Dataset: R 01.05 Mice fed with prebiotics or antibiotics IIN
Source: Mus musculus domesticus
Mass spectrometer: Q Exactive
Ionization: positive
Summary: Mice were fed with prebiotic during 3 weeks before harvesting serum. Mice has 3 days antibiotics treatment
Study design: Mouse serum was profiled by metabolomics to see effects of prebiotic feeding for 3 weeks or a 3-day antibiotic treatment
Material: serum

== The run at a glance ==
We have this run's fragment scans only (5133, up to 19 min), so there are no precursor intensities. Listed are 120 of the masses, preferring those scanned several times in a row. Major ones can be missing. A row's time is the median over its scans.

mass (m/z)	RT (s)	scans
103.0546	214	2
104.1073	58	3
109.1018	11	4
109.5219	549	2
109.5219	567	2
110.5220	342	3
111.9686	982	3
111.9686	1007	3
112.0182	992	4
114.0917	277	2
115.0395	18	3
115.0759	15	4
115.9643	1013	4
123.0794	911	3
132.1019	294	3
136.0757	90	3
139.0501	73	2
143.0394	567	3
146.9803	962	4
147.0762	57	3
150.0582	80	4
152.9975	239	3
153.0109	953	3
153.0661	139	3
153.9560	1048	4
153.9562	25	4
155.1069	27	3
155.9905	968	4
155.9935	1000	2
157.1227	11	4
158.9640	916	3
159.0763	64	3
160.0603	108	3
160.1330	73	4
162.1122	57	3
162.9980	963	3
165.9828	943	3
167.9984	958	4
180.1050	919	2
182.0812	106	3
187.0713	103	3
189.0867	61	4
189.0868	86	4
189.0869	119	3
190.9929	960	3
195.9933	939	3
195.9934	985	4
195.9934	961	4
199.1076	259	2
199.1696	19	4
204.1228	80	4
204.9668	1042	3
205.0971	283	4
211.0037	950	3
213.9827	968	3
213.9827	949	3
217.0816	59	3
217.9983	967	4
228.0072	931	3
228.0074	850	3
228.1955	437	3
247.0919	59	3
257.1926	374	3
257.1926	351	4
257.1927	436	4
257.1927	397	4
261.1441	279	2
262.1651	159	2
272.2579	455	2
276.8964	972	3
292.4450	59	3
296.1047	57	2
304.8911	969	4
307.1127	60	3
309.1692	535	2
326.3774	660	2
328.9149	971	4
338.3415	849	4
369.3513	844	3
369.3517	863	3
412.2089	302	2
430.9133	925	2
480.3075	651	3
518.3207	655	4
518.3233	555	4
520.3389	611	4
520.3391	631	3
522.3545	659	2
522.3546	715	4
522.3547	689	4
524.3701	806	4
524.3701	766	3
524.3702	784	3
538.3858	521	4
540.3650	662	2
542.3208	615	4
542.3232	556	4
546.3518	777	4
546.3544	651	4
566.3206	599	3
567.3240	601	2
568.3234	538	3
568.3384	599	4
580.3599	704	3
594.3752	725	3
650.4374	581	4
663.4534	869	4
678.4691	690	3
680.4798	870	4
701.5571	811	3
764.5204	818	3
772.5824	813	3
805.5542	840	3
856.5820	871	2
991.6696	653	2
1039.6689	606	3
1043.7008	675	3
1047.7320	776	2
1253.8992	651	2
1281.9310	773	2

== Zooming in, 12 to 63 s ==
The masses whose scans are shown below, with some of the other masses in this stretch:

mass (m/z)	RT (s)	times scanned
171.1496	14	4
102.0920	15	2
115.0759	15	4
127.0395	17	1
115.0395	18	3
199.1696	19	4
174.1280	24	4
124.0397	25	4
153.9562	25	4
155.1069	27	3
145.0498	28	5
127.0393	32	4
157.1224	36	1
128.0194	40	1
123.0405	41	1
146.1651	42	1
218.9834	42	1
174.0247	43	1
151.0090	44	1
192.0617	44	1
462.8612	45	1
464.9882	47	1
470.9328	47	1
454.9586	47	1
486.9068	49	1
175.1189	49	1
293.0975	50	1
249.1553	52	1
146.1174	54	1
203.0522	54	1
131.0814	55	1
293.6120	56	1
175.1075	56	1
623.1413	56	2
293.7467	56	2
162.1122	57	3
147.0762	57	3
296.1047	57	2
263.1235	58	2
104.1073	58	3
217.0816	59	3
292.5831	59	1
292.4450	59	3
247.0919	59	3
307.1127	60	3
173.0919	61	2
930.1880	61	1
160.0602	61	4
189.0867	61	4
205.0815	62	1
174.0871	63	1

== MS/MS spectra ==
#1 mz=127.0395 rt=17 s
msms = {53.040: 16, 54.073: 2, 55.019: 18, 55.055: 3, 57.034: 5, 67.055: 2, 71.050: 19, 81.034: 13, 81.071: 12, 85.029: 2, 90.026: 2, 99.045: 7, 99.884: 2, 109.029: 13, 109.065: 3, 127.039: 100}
Ion formula C6H7O3+; adduct and structure open. Likely class: Pyrans.
Peaks:
- 127.039 C6H7O3+ (precursor)
- 109.029 C6H5O2+
- 99.045 C5H7O2+
- 85.029 C4H5O2+
- 81.034 C5H5O+
- 71.050 C4H7O+
- 57.034 C3H5O+
- 55.055 C4H7+
- 55.019 C3H3O+
- 53.040 C4H5+

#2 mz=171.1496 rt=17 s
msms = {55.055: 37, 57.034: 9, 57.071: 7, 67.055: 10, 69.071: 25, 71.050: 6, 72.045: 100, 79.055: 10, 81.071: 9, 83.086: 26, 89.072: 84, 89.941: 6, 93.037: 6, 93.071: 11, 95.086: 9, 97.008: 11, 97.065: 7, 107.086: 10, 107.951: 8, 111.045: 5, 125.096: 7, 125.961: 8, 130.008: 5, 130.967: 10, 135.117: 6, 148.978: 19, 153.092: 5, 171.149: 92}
Ion C9H19N2O+, likely [M+H]+ of C9H18N2O; structure open.
Ranked candidates for C9H18N2O [M+H]+:
- 3-Cyclohexyl-1,1-dimethylurea, CN(C)C(=O)NC1CCCCC1: 39%
- other: 61%
Peaks:
- 171.149 C9H19N2O+ (precursor)
- 125.096 C8H13O+
- 107.086 C8H11+
- 97.065 C6H9O+
- 95.086 C7H11+
- 93.071 C7H9+
- 89.072 C3H9N2O+
- 83.086 C6H11+
- 81.071 C6H9+
- 79.055 C6H7+
- 72.045 C3H6NO+
- 71.050 C4H7O+
- 69.071 C5H9+
- 67.055 C5H7+
- 57.071 C4H9+
- 57.034 C3H5O+
- 55.055 C4H7+

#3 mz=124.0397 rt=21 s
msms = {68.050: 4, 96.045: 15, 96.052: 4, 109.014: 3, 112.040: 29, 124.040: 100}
Ion formula C6H6NO2+; adduct and structure open.
Ranked candidates for C6H5NO2 [M+H]+:
- 5-hydroxypyridine-2-carbaldehyde, O=Cc1ccc(O)cn1: 7%
- 3-hydroxypyridine-2-carbaldehyde, O=Cc1ncccc1O: 4%
- 4-oxo-1H-pyridine-2-carbaldehyde, O=Cc1cc(=O)cc[nH]1: 4%
- [1,3]dioxolo[4,5-b]pyridine, c1cnc2c(c1)OCO2: 4%
- other: 81%
Peaks:
- 124.040 C6H6NO2+ (precursor)
- 96.045 C5H6NO+
- 68.050 C4H6N+

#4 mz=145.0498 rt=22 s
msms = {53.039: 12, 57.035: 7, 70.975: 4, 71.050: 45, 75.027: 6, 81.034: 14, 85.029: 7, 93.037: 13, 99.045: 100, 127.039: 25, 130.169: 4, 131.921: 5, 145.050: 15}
Ion formula C6H9O4+; adduct and structure open.
Peaks:
- 145.050 C6H9O4+ (precursor)
- 127.039 C6H7O3+
- 99.045 C5H7O2+
- 85.029 C4H5O2+
- 81.034 C5H5O+
- 71.050 C4H7O+
- 57.035 C3H5O+
- 53.039 C4H5+

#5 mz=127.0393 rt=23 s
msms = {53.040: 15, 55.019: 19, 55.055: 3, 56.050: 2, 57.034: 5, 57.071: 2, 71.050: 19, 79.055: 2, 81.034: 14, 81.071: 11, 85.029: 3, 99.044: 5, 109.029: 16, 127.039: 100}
Ion formula C6H7O3+; adduct and structure open.
Peaks:
- 127.039 C6H7O3+ (precursor)
- 109.029 C6H5O2+
- 99.044 C5H7O2+
- 85.029 C4H5O2+
- 81.034 C5H5O+
- 71.050 C4H7O+
- 57.034 C3H5O+
- 55.055 C4H7+
- 55.019 C3H3O+
- 53.040 C4H5+

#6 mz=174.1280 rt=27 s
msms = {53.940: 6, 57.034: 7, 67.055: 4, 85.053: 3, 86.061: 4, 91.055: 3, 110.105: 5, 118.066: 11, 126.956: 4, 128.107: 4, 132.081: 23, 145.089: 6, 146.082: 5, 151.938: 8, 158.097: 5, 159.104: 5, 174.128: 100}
Ion formula C12H16N+; adduct and structure open.
Ranked candidates for C12H15N [M+H]+:
- 2,2,4-Trimethyl-1,2-dihydroquinoline, CC1=CC(C)(C)Nc2ccccc21: 36%
- other: 64%
Peaks:
- 174.128 C12H16N+ (precursor)
- 159.104 C11H13N+•
- 158.097 C11H12N+
- 145.089 C10H11N+•
- 132.081 C9H10N+
- 118.066 C8H8N+
- 91.055 C7H7+
- 67.055 C5H7+

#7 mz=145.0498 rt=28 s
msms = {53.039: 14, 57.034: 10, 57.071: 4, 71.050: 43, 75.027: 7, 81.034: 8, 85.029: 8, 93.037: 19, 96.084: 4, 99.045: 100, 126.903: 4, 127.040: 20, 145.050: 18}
Ion formula C6H9O4+; adduct and structure open.
Peaks:
- 145.050 C6H9O4+ (precursor)
- 127.040 C6H7O3+
- 99.045 C5H7O2+
- 85.029 C4H5O2+
- 81.034 C5H5O+
- 71.050 C4H7O+
- 57.034 C3H5O+
- 53.039 C4H5+

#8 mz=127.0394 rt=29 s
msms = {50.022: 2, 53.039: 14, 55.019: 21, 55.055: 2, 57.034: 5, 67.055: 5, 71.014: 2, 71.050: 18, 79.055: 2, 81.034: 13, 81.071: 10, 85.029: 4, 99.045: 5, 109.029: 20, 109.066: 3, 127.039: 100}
Ion formula C6H7O3+; adduct and structure open. Likely class: Pyrans.
Peaks:
- 127.039 C6H7O3+ (precursor)
- 109.029 C6H5O2+
- 99.045 C5H7O2+
- 85.029 C4H5O2+
- 81.034 C5H5O+
- 71.050 C4H7O+
- 71.014 C3H3O2+
- 57.034 C3H5O+
- 55.055 C4H7+
- 55.019 C3H3O+
- 53.039 C4H5+

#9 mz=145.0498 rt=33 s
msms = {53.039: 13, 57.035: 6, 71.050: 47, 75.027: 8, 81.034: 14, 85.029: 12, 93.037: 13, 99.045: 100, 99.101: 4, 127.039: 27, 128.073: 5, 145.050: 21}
Ion formula C6H9O4+; adduct and structure open.
Peaks:
- 145.050 C6H9O4+ (precursor)
- 127.039 C6H7O3+
- 99.045 C5H7O2+
- 85.029 C4H5O2+
- 81.034 C5H5O+
- 71.050 C4H7O+
- 57.035 C3H5O+
- 53.039 C4H5+

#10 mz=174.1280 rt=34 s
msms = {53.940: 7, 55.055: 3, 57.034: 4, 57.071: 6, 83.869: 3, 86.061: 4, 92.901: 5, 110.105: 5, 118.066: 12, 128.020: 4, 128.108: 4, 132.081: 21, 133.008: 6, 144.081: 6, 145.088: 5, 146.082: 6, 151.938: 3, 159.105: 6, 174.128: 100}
Ion formula C12H16N+; adduct and structure open.
Ranked candidates for C12H15N [M+H]+:
- 2,2,4-Trimethyl-1,2-dihydroquinoline, CC1=CC(C)(C)Nc2ccccc21: 36%
- other: 64%
Peaks:
- 174.128 C12H16N+ (precursor)
- 159.105 C11H13N+•
- 145.088 C10H11N+•
- 144.081 C10H10N+
- 132.081 C9H10N+
- 118.066 C8H8N+
- 57.071 C4H9+
- 55.055 C4H7+

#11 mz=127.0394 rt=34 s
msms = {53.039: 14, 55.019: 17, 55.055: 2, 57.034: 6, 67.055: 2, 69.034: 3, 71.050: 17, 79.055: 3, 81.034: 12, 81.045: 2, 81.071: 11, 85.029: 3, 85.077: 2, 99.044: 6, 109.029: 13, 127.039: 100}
Ion formula C6H7O3+; adduct and structure open.
Peaks:
- 127.039 C6H7O3+ (precursor)
- 109.029 C6H5O2+
- 99.044 C5H7O2+
- 85.029 C4H5O2+
- 81.034 C5H5O+
- 71.050 C4H7O+
- 69.034 C4H5O+
- 57.034 C3H5O+
- 55.055 C4H7+
- 55.019 C3H3O+
- 53.039 C4H5+

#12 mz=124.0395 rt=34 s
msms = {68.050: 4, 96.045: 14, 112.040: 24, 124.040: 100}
Ion formula C6H6NO2+; adduct and structure open.
Ranked candidates for C6H5NO2 [M+H]+:
- 5-hydroxypyridine-2-carbaldehyde, O=Cc1ccc(O)cn1: 7%
- 3-hydroxypyridine-2-carbaldehyde, O=Cc1ncccc1O: 4%
- 4-oxo-1H-pyridine-2-carbaldehyde, O=Cc1cc(=O)cc[nH]1: 4%
- [1,3]dioxolo[4,5-b]pyridine, c1cnc2c(c1)OCO2: 4%
- other: 81%
Peaks:
- 124.040 C6H6NO2+ (precursor)
- 96.045 C5H6NO+
- 68.050 C4H6N+

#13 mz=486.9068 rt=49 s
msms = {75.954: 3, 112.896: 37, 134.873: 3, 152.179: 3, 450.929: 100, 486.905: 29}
Reads as inorganic or metal-containing ion.

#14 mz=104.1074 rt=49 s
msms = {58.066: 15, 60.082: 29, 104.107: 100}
[M]+ of C5H14NO: Choline, C[N+](C)(C)CCO. Likely class: Organonitrogen compounds.
Ranked candidates for C5H14NO [M]+:
- Choline, C[N+](C)(C)CCO: 92%
- other: 8%
Peaks:
- 104.107 C5H14NO+ (precursor)
- 60.082 C3H10N+ protonated trimethylamine
- 58.066 C3H8N+ dimethyliminium

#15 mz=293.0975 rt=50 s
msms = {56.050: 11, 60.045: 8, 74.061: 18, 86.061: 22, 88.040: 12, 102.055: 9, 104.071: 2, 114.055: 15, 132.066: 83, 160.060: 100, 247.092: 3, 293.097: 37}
Putatively EDTA (C10H16N2O8, [M+H]+): O=C(O)CN(CCN(CC(=O)O)CC(=O)O)CC(=O)O. Belongs to Carboxylic acids and derivatives.
Peaks:
- 293.097 C10H17N2O8+ (precursor)
- 160.060 C6H10NO4+ (*CCN(CC(=O)O)CC(=O)O)
- 132.066 C5H10NO3+
- 114.055 C5H8NO2+
- 104.071 C4H10NO2+
- 102.055 C4H8NO2+
- 88.040 C3H6NO2+
- 86.061 C4H8NO+
- 74.061 C3H8NO+
- 60.045 C2H6NO+
- 56.050 C3H6N+

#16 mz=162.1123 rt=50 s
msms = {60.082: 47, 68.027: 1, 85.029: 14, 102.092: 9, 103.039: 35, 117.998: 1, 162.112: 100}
Ion formula C7H16NO3+; adduct and structure open. Likely class: Organonitrogen compounds.
Peaks:
- 162.112 C7H16NO3+ (precursor)
- 103.039 C4H7O3+
- 102.092 C5H12NO+
- 85.029 C4H5O2+
- 60.082 C3H10N+

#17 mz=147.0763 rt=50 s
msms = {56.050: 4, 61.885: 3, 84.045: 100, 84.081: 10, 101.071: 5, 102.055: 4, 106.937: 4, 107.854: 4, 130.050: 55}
C5H10N2O3, seen as [M+H]+. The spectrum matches Glutamine, N=C(O)CCC(N)C(=O)O (MSI level 2). (Organic acids and derivatives / Carboxylic acids and derivatives).
Peaks:
- 130.050 C5H8NO3+
- 102.055 C4H8NO2+
- 101.071 C4H9N2O+
- 84.045 C4H6NO+
- 56.050 C3H6N+

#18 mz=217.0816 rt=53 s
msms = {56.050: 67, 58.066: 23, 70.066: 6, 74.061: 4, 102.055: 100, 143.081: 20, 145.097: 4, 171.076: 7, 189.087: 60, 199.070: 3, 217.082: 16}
Ion C8H13N2O5+, likely [M+H]+ of C8H12N2O5; structure open.
Ranked candidates:
- 2-[4-(carboxymethyl)-3-oxopiperazin-1-yl]acetic acid, O=C(O)CN1CCN(CC(=O)O)C(=O)C1 as [M+H]+: 29%
- Ethylenediaminetriacetic acid, O=C(O)CNCCN(CC(=O)O)CC(=O)O as [M+H-H2O]+: 18%
- other: 53%
Peaks:
- 217.082 C8H13N2O5+ (precursor)
- 189.087 C7H13N2O4+
- 171.076 C7H11N2O3+
- 145.097 C6H13N2O2+
- 143.081 C6H11N2O2+
- 102.055 C4H8NO2+
- 70.066 C4H8N+
- 58.066 C3H8N+
- 56.050 C3H6N+

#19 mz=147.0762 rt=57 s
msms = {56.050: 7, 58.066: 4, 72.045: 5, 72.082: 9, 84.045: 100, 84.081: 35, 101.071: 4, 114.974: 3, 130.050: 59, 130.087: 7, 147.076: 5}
Putatively Glutamine (C5H10N2O3, [M+H]+): N=C(O)CCC(N)C(=O)O. (Organic acids and derivatives > Carboxylic acids and derivatives).
Peaks:
- 147.076 C5H11N2O3+ (precursor)
- 130.050 C5H8NO3+
- 101.071 C4H9N2O+
- 84.045 C4H6NO+
- 56.050 C3H6N+

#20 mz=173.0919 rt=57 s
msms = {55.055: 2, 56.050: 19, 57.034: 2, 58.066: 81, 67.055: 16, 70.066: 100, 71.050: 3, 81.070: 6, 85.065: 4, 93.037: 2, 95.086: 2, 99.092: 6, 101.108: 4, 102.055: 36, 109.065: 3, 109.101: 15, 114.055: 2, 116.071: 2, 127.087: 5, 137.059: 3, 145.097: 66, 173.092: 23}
Ion C7H13N2O3+, likely [M+H]+ of C7H12N2O3; structure open.
Ranked candidates for C7H12N2O3 [M+H]+:
- 2-(4-methyl-3-oxopiperazin-1-yl)acetic acid, CN1CCN(CC(=O)O)CC1=O: 9%
- 2-(4-methyl-2-oxopiperazin-1-yl)acetic acid, CN1CCN(CC(=O)O)C(=O)C1: 7%
- 1,4-dimethyl-5-oxopiperazine-2-carboxylic acid, CN1CC(C(=O)O)N(C)CC1=O: 7%
- other: 77%
Peaks:
- 173.092 C7H13N2O3+ (precursor)
- 145.097 C6H13N2O2+
- 127.087 C6H11N2O+
- 102.055 C4H8NO2+
- 101.108 C5H13N2+
- 99.092 C5H11N2+
- 85.065 C5H9O+
- 81.070 C6H9+
- 70.066 C4H8N+
- 67.055 C5H7+
- 58.066 C3H8N+
- 56.050 C3H6N+

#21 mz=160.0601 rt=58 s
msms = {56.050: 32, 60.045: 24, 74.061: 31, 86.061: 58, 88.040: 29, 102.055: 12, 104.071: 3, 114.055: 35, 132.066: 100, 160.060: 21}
Ion formula C6H10NO4+; adduct and structure open. Possibly formed in the source.
Peaks:
- 160.060 C6H10NO4+ (precursor)
- 132.066 C5H10NO3+
- 114.055 C5H8NO2+
- 102.055 C4H8NO2+
- 88.040 C3H6NO2+
- 86.061 C4H8NO+
- 74.061 C3H8NO+
- 60.045 C2H6NO+
- 56.050 C3H6N+

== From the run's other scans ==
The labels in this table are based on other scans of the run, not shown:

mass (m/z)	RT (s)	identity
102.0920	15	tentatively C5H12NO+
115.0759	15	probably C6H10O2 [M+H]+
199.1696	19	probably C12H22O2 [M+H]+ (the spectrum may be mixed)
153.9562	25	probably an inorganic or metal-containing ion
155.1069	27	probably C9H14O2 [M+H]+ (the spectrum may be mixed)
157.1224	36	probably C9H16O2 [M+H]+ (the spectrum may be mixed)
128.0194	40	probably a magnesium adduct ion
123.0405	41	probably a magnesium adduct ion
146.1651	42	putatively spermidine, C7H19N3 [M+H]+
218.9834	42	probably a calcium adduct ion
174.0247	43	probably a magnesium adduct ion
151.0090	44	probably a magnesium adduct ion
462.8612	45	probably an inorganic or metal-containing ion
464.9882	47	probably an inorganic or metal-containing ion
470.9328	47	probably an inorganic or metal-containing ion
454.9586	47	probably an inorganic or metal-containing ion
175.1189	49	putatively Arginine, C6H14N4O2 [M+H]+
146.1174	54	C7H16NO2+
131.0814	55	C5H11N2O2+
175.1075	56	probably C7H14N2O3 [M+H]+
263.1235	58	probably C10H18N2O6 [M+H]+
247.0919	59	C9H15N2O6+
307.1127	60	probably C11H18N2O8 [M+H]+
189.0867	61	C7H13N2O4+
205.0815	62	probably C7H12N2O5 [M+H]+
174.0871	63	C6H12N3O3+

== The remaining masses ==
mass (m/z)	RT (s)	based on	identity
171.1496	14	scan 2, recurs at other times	probably C9H18N2O [M+H]+ (perhaps background, or a peak's tail)
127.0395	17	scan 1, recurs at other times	C6H7O3+ (perhaps background, or a peak's tail)
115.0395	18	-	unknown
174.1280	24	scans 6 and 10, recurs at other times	C12H16N+ (perhaps background, or a peak's tail)
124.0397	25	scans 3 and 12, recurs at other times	C6H6NO2+ (perhaps background, or a peak's tail)
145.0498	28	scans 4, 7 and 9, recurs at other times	C6H9O4+ (perhaps background, or a peak's tail)
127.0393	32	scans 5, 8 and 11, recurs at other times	C6H7O3+ (perhaps background, or a peak's tail)
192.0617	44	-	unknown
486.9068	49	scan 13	probably an inorganic or metal-containing ion
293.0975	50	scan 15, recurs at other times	putatively EDTA, C10H16N2O8 [M+H]+, usually a lab contaminant (perhaps background, or a peak's tail)
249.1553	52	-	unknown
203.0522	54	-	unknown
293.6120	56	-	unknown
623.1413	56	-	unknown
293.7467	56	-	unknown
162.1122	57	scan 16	C7H16NO3+
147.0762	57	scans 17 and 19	putatively Glutamine, C5H10N2O3 [M+H]+
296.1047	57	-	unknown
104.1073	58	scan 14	Choline, C5H14NO [M]+
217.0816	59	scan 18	probably C8H12N2O5 [M+H]+
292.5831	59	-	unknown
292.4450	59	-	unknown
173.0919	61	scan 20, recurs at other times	probably C7H12N2O3 [M+H]+ (perhaps background, or a peak's tail)
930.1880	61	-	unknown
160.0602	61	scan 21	C6H10NO4+